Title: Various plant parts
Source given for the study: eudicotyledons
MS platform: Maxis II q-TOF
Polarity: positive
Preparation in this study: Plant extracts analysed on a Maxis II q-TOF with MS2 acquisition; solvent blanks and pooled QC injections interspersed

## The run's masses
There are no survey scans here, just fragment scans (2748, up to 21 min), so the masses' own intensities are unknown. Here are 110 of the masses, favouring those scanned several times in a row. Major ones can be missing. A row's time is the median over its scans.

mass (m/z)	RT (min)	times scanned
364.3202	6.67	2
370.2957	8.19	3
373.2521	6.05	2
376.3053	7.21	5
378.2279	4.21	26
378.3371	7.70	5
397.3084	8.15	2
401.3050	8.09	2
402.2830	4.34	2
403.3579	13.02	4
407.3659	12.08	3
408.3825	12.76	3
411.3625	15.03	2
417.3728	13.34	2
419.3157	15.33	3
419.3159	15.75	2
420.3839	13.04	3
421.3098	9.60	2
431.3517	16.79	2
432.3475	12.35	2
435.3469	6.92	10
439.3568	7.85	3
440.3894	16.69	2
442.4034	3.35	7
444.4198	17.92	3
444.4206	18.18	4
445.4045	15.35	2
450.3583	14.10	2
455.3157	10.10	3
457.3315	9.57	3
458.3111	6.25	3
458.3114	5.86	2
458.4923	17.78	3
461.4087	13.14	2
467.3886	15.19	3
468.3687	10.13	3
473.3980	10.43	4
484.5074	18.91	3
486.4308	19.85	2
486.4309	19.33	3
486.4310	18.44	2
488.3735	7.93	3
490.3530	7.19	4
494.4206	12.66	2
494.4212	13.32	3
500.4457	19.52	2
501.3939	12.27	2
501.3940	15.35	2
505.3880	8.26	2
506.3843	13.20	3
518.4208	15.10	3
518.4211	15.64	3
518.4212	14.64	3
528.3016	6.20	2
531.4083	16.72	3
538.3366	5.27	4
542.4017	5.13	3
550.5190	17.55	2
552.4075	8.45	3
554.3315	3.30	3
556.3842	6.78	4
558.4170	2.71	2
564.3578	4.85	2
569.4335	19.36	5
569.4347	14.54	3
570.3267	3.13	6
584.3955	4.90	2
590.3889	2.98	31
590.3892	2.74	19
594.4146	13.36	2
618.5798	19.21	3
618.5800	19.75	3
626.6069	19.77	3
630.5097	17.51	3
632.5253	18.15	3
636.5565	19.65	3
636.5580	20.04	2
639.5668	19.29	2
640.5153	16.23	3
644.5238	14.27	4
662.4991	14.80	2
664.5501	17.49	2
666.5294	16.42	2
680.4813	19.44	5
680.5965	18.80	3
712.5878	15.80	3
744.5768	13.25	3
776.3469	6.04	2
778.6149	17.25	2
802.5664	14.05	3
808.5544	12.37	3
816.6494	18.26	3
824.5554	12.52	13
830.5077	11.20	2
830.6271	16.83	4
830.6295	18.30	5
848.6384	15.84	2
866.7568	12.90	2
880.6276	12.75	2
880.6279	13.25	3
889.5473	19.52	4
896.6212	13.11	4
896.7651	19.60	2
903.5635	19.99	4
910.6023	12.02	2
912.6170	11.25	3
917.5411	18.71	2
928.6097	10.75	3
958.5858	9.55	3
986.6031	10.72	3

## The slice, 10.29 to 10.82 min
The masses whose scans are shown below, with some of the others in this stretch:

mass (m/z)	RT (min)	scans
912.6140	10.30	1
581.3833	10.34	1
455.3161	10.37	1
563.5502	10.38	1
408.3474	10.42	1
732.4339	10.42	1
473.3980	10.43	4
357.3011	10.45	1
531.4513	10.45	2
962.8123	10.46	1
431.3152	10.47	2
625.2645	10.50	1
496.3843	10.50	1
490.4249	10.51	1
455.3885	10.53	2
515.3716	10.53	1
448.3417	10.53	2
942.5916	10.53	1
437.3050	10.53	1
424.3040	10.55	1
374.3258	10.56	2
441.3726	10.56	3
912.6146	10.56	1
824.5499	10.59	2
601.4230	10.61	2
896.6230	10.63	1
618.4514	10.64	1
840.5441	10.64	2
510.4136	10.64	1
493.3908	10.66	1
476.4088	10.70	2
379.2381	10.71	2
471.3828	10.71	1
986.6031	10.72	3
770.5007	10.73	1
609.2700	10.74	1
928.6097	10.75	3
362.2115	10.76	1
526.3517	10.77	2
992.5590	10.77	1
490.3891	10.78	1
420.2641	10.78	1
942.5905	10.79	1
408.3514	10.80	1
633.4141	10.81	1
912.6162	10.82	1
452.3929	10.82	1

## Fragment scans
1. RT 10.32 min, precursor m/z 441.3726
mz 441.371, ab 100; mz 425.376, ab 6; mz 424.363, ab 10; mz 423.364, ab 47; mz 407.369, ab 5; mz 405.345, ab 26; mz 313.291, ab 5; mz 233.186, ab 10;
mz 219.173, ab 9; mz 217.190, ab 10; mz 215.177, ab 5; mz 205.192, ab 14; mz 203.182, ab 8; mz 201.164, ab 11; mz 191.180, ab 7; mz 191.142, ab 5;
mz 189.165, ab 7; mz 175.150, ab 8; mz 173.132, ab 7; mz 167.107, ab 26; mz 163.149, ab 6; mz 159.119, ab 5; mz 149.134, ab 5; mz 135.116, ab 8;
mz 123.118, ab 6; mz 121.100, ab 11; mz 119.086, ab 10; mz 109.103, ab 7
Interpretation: Ion formula C30H49O2+; adduct and structure open.

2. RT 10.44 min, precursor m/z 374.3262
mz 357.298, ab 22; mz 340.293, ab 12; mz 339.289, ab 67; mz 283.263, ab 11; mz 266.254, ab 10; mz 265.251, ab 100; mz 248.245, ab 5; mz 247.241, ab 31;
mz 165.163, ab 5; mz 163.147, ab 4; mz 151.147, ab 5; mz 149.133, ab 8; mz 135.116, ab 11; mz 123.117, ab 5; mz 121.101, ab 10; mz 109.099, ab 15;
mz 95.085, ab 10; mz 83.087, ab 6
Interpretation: [M+NH4]+ of MG 18:1, C21H40O4. Estimated probability 0.92.
Fragment ions:
95.085: C7H11+
151.147: C11H19+
265.251: C18H33O+
283.263: C18H35O2+
339.289: C21H39O3+
357.298: C21H41O4+

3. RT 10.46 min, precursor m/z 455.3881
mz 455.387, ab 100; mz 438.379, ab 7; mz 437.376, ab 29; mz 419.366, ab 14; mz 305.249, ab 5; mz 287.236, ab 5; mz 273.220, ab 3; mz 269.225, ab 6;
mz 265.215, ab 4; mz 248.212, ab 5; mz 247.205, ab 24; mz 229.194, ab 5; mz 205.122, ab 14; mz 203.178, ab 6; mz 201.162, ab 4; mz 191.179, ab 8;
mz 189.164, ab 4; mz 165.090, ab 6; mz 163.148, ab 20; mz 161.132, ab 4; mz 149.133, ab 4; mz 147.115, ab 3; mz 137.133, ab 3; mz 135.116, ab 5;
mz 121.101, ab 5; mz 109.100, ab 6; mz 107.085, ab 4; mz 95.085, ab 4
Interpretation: Ion formula C31H51O2+; adduct and structure open. Estimated probability 1.00.
Fragment ions:
95.085: C7H11+
107.085: C8H11+
137.133: C10H17+
165.090: C10H13O2+
189.164: C14H21+
191.179: C14H23+
205.122: C13H17O2+
229.194: C17H25+
247.205: C17H27O+
248.212: C17H28O+•
265.215: C17H29O2+
273.220: C19H29O+
287.236: C20H31O+
419.366: C31H47+
437.376: C31H49O+
455.387: C31H51O2+ (precursor)

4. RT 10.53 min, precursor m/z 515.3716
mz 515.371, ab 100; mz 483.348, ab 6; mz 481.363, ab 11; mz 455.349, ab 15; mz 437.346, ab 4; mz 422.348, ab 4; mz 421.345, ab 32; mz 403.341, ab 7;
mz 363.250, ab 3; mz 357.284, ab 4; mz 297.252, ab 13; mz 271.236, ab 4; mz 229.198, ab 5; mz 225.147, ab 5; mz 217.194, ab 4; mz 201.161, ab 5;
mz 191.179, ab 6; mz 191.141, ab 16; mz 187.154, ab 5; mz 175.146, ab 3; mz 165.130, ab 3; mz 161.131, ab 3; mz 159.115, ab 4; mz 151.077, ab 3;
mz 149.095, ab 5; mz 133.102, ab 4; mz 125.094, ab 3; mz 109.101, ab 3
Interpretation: Best ion formula, uncertain: C32H51O5+.

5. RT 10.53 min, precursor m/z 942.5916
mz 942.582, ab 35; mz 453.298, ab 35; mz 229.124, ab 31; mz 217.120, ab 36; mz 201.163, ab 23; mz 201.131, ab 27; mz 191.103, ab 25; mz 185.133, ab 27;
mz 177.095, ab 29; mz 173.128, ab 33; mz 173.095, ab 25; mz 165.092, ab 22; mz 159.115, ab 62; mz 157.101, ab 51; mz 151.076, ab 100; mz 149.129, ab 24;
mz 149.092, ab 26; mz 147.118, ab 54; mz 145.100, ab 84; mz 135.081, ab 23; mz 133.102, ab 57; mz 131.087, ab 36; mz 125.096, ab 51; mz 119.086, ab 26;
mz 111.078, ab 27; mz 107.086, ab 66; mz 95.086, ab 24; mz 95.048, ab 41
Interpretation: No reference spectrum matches. Formula: undetermined. Small ions: 157.101 C12H13+, 149.092 C5H13N2O3+, 119.086 C9H11+, 107.086 C8H11+.

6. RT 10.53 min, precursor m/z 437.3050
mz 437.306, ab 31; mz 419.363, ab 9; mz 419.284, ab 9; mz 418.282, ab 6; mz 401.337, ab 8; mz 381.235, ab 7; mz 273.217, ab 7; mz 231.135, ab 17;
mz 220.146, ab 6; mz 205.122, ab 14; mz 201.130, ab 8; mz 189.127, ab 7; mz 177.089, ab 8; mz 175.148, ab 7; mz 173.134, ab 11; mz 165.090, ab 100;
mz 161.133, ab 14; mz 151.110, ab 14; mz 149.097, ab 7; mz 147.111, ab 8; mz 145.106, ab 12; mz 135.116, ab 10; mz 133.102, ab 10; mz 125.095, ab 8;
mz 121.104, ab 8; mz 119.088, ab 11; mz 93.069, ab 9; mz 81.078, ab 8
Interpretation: Best ion formula, uncertain: C29H41O3+. Estimated probability 0.88.
Fragment ions:
165.090: C10H13O2+
189.127: C13H17O+
205.122: C13H17O2+
437.306: C29H41O3+ (precursor)

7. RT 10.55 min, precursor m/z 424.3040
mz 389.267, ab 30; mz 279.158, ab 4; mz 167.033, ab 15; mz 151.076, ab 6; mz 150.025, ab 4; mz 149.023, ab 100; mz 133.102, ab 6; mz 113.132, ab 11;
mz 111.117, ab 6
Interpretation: Likely formula C24H38O5 ([M+NH4]+, ion C24H42NO5+). Estimated probability 0.94. Likely class: Benzene and substituted derivatives.
Fragment ions:
111.117: C8H15+
113.132: C8H17+
149.023: C8H5O3+
151.076: C9H11O2+
167.033: C8H7O4+
279.158: C16H23O4+
389.267: C24H37O4+

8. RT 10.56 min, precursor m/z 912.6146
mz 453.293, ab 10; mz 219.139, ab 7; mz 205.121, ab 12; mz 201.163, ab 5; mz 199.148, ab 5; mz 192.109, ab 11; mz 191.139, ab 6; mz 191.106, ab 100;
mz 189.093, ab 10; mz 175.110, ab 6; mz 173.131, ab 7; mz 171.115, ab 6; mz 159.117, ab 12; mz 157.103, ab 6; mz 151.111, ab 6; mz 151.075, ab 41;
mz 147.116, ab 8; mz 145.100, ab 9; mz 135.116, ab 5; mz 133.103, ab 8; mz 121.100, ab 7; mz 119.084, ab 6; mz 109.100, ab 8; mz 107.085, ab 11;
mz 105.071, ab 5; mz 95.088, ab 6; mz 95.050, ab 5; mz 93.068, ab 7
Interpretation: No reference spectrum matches. Formula: undetermined. Small ions: 151.111 C10H15O+, 107.085 C8H11+.

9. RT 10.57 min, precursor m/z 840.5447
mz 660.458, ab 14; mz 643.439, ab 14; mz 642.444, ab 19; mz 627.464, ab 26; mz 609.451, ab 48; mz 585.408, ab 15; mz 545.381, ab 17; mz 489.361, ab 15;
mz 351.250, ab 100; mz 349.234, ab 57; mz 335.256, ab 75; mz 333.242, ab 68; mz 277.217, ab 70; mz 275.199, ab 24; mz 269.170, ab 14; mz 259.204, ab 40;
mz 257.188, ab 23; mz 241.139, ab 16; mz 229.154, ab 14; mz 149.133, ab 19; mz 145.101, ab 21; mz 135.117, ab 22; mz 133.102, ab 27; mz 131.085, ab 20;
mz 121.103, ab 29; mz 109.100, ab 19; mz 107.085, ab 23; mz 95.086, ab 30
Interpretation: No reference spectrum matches. Formula: undetermined. Small ions: 145.101 C11H13+, 107.085 C8H11+, 95.086 C7H11+.

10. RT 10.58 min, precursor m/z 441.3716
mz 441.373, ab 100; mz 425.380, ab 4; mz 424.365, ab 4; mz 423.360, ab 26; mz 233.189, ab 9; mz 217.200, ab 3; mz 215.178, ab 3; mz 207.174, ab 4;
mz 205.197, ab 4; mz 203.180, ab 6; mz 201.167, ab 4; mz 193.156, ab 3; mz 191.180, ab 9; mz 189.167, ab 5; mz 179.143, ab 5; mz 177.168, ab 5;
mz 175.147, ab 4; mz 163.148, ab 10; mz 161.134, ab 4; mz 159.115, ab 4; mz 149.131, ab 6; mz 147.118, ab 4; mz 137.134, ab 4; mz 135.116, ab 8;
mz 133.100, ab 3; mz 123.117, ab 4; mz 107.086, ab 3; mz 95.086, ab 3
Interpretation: Ion formula C30H49O2+; adduct and structure open.

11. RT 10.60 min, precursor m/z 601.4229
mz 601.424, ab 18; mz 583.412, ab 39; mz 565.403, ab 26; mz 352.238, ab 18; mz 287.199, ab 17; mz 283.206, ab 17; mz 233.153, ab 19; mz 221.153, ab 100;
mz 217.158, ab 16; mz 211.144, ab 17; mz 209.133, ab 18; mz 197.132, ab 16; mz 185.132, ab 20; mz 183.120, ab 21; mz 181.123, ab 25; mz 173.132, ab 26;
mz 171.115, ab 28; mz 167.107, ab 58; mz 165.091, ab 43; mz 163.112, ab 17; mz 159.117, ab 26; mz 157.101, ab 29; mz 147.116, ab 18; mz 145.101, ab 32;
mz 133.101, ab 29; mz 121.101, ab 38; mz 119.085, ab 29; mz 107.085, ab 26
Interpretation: Best ion formula, uncertain: C40H57O4+. Estimated probability 0.68. Likely class: Prenol lipids.
Fragment ions:
107.085: C8H11+
119.085: C9H11+
145.101: C11H13+
157.101: C12H13+
163.112: C11H15O+
165.091: C10H13O2+
167.107: C10H15O2+
173.132: C13H17+
181.123: C11H17O2+
185.132: C14H17+
197.132: C15H17+
209.133: C16H17+
217.158: C15H21O+
221.153: C14H21O2+
233.153: C15H21O2+
283.206: C20H27O+
565.403: C40H53O2+
583.412: C40H55O3+
601.424: C40H57O4+ (precursor)

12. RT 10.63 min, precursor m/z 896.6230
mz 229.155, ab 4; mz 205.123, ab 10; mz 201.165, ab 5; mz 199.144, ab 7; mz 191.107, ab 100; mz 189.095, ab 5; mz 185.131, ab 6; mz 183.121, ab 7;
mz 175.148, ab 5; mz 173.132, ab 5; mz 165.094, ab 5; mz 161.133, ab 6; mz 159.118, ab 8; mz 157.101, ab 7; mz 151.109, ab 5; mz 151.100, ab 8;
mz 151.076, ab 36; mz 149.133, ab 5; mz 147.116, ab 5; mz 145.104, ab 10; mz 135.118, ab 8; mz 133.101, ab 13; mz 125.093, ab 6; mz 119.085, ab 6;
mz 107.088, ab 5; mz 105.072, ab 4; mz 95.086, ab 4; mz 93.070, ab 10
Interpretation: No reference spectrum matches. Formula: undetermined. Small ions: 157.101 C12H13+, 151.076 C9H11O2+, 119.085 C9H11+, 93.070 C7H9+.

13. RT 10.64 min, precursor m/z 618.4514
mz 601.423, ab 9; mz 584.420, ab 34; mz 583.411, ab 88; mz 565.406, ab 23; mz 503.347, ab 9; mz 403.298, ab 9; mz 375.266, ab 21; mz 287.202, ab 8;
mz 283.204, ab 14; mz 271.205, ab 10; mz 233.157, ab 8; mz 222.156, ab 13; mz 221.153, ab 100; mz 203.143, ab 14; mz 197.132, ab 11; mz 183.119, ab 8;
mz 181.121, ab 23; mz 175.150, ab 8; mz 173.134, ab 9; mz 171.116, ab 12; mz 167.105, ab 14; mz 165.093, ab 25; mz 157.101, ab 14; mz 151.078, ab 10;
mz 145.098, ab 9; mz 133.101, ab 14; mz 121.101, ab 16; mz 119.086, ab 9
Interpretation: Likely formula C40H56O4 ([M+NH4]+, ion C40H60NO4+). Estimated probability 0.96. Likely class: Prenol lipids.
Possible structures for C40H56O4 [M+NH4]+ (probability):
violaxanthin, CC(C=CC=C(C)C=CC12OC1(C)CC(O)CC2(C)C)=CC=CC=C(C)C=CC=C(C)C=CC12OC1(C)CC(O)CC2(C)C 0.07
9'-cis-neoxanthin, CC(C=C=C1C(C)(C)CC(O)CC1(C)O)=CC=CC(C)=CC=CC=C(C)C=CC=C(C)C=CC12OC1(C)CC(O)CC2(C)C 0.07
Capsanthin-3,6-epoxide, CC(C=CC=C(C)C=CC(=O)C1(C)CC(O)CC1(C)C)=CC=CC=C(C)C=CC=C(C)C=CC12OC(CC1(C)C)CC2(C)O 0.03
none of these 0.83
Fragment ions:
119.086: C9H11+
157.101: C12H13+
171.116: C13H15+
197.132: C15H17+
203.143: C14H19O+
221.153: C14H21O2+
271.205: C19H27O+
287.202: C19H27O2+
403.298: C29H39O+
565.406: C40H53O2+
584.420: C40H56O3+•
601.423: C40H57O4+

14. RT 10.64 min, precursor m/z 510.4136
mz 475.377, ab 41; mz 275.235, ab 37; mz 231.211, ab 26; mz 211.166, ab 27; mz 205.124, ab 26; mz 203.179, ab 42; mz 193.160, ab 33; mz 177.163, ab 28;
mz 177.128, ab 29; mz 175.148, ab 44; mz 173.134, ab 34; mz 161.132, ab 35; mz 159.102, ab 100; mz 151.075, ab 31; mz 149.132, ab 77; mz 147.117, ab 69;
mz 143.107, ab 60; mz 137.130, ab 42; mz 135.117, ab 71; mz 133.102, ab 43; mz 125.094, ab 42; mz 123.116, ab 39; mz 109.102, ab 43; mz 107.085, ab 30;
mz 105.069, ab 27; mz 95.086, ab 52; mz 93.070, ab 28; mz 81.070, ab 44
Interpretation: Likely formula C30H52O5 ([M+NH4]+, ion C30H56NO5+). Estimated probability 0.76.
Fragment ions:
81.070: C6H9+
93.070: C7H9+
95.086: C7H11+
105.069: C8H9+
107.085: C8H11+
109.102: C8H13+
143.107: C8H15O2+
151.075: C9H11O2+
159.102: C8H15O3+
177.128: C12H17O+
177.163: C13H21+
231.211: C17H27+
475.377: C30H51O4+

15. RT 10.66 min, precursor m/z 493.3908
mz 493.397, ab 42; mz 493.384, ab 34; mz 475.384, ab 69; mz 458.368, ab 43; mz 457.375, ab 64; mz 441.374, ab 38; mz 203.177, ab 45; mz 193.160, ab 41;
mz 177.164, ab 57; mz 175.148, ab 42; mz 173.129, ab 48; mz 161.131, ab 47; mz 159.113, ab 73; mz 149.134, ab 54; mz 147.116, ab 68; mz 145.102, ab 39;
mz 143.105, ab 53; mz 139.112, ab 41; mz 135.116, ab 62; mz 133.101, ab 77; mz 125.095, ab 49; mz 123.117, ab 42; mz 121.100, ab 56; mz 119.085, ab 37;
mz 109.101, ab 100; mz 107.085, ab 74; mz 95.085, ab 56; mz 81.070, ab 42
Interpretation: Best ion formula, uncertain: C30H53O5+. This ion alone may not settle the call. Estimated probability 0.52.
Fragment ions:
81.070: C6H9+
95.085: C7H11+
107.085: C8H11+
109.101: C8H13+
119.085: C9H11+
125.095: C8H13O+
139.112: C9H15O+
177.164: C13H21+
493.384: C30H53O5+ (precursor)

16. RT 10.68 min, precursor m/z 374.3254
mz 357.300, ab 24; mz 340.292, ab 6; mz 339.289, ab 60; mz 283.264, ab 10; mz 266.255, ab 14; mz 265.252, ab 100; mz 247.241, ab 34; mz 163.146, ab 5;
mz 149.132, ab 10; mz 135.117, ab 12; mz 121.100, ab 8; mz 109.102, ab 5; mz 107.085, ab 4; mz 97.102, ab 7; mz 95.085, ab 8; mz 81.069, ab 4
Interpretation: [M+NH4]+ of MG 18:1, C21H40O4. Estimated probability 0.92.
Fragment ions:
95.085: C7H11+
97.102: C7H13+
107.085: C8H11+
109.102: C8H13+
247.241: C18H31+
265.252: C18H33O+
339.289: C21H39O3+
357.300: C21H41O4+

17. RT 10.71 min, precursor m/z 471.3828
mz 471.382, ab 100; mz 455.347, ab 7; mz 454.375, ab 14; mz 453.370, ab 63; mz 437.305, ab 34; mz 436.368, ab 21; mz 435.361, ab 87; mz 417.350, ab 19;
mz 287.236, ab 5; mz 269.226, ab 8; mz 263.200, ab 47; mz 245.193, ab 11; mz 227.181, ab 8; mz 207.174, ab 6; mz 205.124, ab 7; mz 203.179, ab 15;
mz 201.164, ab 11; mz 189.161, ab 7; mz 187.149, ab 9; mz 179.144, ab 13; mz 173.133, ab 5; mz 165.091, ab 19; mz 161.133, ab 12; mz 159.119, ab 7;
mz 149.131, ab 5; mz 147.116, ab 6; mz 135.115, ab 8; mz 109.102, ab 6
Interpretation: Ion formula C31H51O3+; adduct and structure open. Estimated probability 0.97.
Fragment ions:
165.091: C10H13O2+
173.133: C13H17+
201.164: C15H21+
207.174: C14H23O+
263.200: C17H27O2+
269.226: C20H29+
287.236: C20H31O+
417.350: C31H45+
435.361: C31H47O+
436.368: C31H48O+•
471.382: C31H51O3+ (precursor)

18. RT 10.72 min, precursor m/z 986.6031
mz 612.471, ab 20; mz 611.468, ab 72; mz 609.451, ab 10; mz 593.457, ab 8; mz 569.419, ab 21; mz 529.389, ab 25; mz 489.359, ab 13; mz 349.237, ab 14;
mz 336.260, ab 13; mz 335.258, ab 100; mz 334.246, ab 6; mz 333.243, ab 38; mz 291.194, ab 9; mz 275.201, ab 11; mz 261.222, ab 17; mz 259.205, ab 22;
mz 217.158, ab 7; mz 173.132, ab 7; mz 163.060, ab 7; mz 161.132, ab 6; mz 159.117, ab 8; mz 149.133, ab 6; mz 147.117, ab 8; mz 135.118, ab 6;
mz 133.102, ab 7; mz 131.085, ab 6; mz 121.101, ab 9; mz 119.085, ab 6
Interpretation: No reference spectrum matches. Formula: undetermined. Small ions: 173.132 C13H17+, 119.085 C9H11+.

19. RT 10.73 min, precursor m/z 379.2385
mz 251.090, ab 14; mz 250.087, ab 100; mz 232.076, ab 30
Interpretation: [M+NH4]+ of C24H27NO2; best candidate, uncertain: Octocrylene, CCCCC(CC)COC(=O)C(C#N)=C(c1ccccc1)c1ccccc1. Estimated probability 0.65. Likely class: Benzene and substituted derivatives.
Possible structures for C24H27NO2 [M+NH4]+ (probability):
Octocrylene, CCCCC(CC)COC(=O)C(C#N)=C(c1ccccc1)c1ccccc1 0.65
none of these 0.35
Fragment ions:
250.087: C16H12NO2+

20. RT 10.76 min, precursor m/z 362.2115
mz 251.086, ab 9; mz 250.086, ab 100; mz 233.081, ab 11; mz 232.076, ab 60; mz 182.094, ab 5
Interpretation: Comes out with scan 19, and the two masses fit one molecule, C24H27NO2, as [M+NH4]+ there and [M+H]+ here. [M+H]+, C24H27NO2, CCCCC(CC)COC(=O)C(C#N)=C(c1ccccc1)c1ccccc1, Octocrylene [level 2]. (Benzene and substituted derivatives).
Fragment ions:
232.076: C16H10NO+ (*C(=O)C(C#N)=C(c1ccccc1)c1ccccc1)
250.086: C16H12NO2+ (*OC(=O)C(C#N)=C(c1ccccc1)c1ccccc1)

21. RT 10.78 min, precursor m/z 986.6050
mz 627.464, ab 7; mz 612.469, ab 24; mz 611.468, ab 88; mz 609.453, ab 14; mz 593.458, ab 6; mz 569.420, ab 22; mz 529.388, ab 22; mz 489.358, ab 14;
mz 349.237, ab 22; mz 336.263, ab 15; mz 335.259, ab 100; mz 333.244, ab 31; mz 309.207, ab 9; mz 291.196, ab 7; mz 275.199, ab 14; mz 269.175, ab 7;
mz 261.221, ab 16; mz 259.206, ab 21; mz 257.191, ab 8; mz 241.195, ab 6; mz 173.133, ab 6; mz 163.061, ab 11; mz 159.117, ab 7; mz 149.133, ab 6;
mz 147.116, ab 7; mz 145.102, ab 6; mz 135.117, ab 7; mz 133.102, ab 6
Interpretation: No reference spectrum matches. Formula: undetermined. Small ions: 173.133 C13H17+.

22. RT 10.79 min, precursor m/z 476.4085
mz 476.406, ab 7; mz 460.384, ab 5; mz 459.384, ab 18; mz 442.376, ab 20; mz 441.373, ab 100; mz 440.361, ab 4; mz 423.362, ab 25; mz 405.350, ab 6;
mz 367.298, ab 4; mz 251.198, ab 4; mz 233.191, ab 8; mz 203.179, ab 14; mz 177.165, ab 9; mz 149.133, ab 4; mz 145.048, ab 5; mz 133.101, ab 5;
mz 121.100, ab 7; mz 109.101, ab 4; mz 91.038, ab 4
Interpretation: Likely formula C30H50O3 ([M+NH4]+, ion C30H54NO3+). Estimated probability 0.97.
Fragment ions:
91.038: C3H7O3+
109.101: C8H13+
177.165: C13H21+
405.350: C30H45+
423.362: C30H47O+
441.373: C30H49O2+
459.384: C30H51O3+
476.406: C30H54NO3+ (precursor)

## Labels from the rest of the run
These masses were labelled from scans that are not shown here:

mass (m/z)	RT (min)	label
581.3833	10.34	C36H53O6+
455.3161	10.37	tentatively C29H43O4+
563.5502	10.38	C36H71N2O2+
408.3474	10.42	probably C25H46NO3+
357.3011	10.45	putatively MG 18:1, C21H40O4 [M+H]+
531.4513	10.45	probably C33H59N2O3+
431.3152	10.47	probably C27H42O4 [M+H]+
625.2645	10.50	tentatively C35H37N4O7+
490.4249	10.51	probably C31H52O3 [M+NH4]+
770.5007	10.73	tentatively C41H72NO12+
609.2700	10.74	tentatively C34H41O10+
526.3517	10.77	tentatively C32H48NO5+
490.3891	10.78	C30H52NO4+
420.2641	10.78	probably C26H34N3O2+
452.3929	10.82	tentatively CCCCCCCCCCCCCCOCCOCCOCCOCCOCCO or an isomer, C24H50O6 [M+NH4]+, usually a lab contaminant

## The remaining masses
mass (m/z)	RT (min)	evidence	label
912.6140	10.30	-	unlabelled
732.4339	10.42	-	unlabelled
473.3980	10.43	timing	probably [M+H]+ of the molecule that gives 490.4249 (C31H52O3)
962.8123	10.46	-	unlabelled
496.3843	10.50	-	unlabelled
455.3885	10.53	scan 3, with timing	probably [M+H-H2O]+ of the molecule that gives 490.4249 (C31H52O3)
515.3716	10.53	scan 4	tentatively C32H51O5+
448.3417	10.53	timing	probably [M+NH4]+ of the molecule that gives 431.3152 (C27H42O4)
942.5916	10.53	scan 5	unlabelled
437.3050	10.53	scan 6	tentatively C29H41O3+
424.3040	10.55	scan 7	probably C24H38O5 [M+NH4]+
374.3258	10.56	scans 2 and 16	MG 18:1, C21H40O4 [M+NH4]+
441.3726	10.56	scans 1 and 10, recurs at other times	probably C30H49O2+ (perhaps background, or a peak's tail)
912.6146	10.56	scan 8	unlabelled
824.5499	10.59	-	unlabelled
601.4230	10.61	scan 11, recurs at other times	tentatively C40H57O4+ (perhaps background, or a peak's tail)
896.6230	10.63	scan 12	unlabelled
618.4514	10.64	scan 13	probably C40H56O4 [M+NH4]+
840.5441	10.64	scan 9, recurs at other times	unlabelled (perhaps background, or a peak's tail)
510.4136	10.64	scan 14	probably C30H52O5 [M+NH4]+
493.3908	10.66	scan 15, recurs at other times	tentatively C30H53O5+ (perhaps background, or a peak's tail)
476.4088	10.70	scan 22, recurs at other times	probably C30H50O3 [M+NH4]+ (perhaps background, or a peak's tail)
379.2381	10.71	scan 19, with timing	probably [M+NH4]+ of the molecule that gives 362.2115 (putatively Octocrylene), usually a lab contaminant
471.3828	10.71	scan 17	C31H51O3+
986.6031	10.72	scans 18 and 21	unlabelled
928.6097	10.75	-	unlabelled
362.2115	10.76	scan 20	putatively Octocrylene, C24H27NO2 [M+H]+, usually a lab contaminant
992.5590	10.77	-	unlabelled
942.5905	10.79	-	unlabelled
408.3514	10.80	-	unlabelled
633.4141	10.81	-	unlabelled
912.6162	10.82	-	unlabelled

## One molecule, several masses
- At 10.47 min, 2 masses probably come from one molecule, C27H42O4: 431.3152 [M+H]+ and 448.3417 [M+NH4]+.
- At 10.51 min, 3 masses probably come from one molecule, C31H52O3: 490.4249 [M+NH4]+, 473.3980 [M+H]+ and 455.3885 [M+H-H2O]+.
- At 10.76 min, 2 masses probably come from one molecule, putatively Octocrylene (C24H27NO2), usually a lab contaminant: 362.2115 [M+H]+ and 379.2381 [M+NH4]+.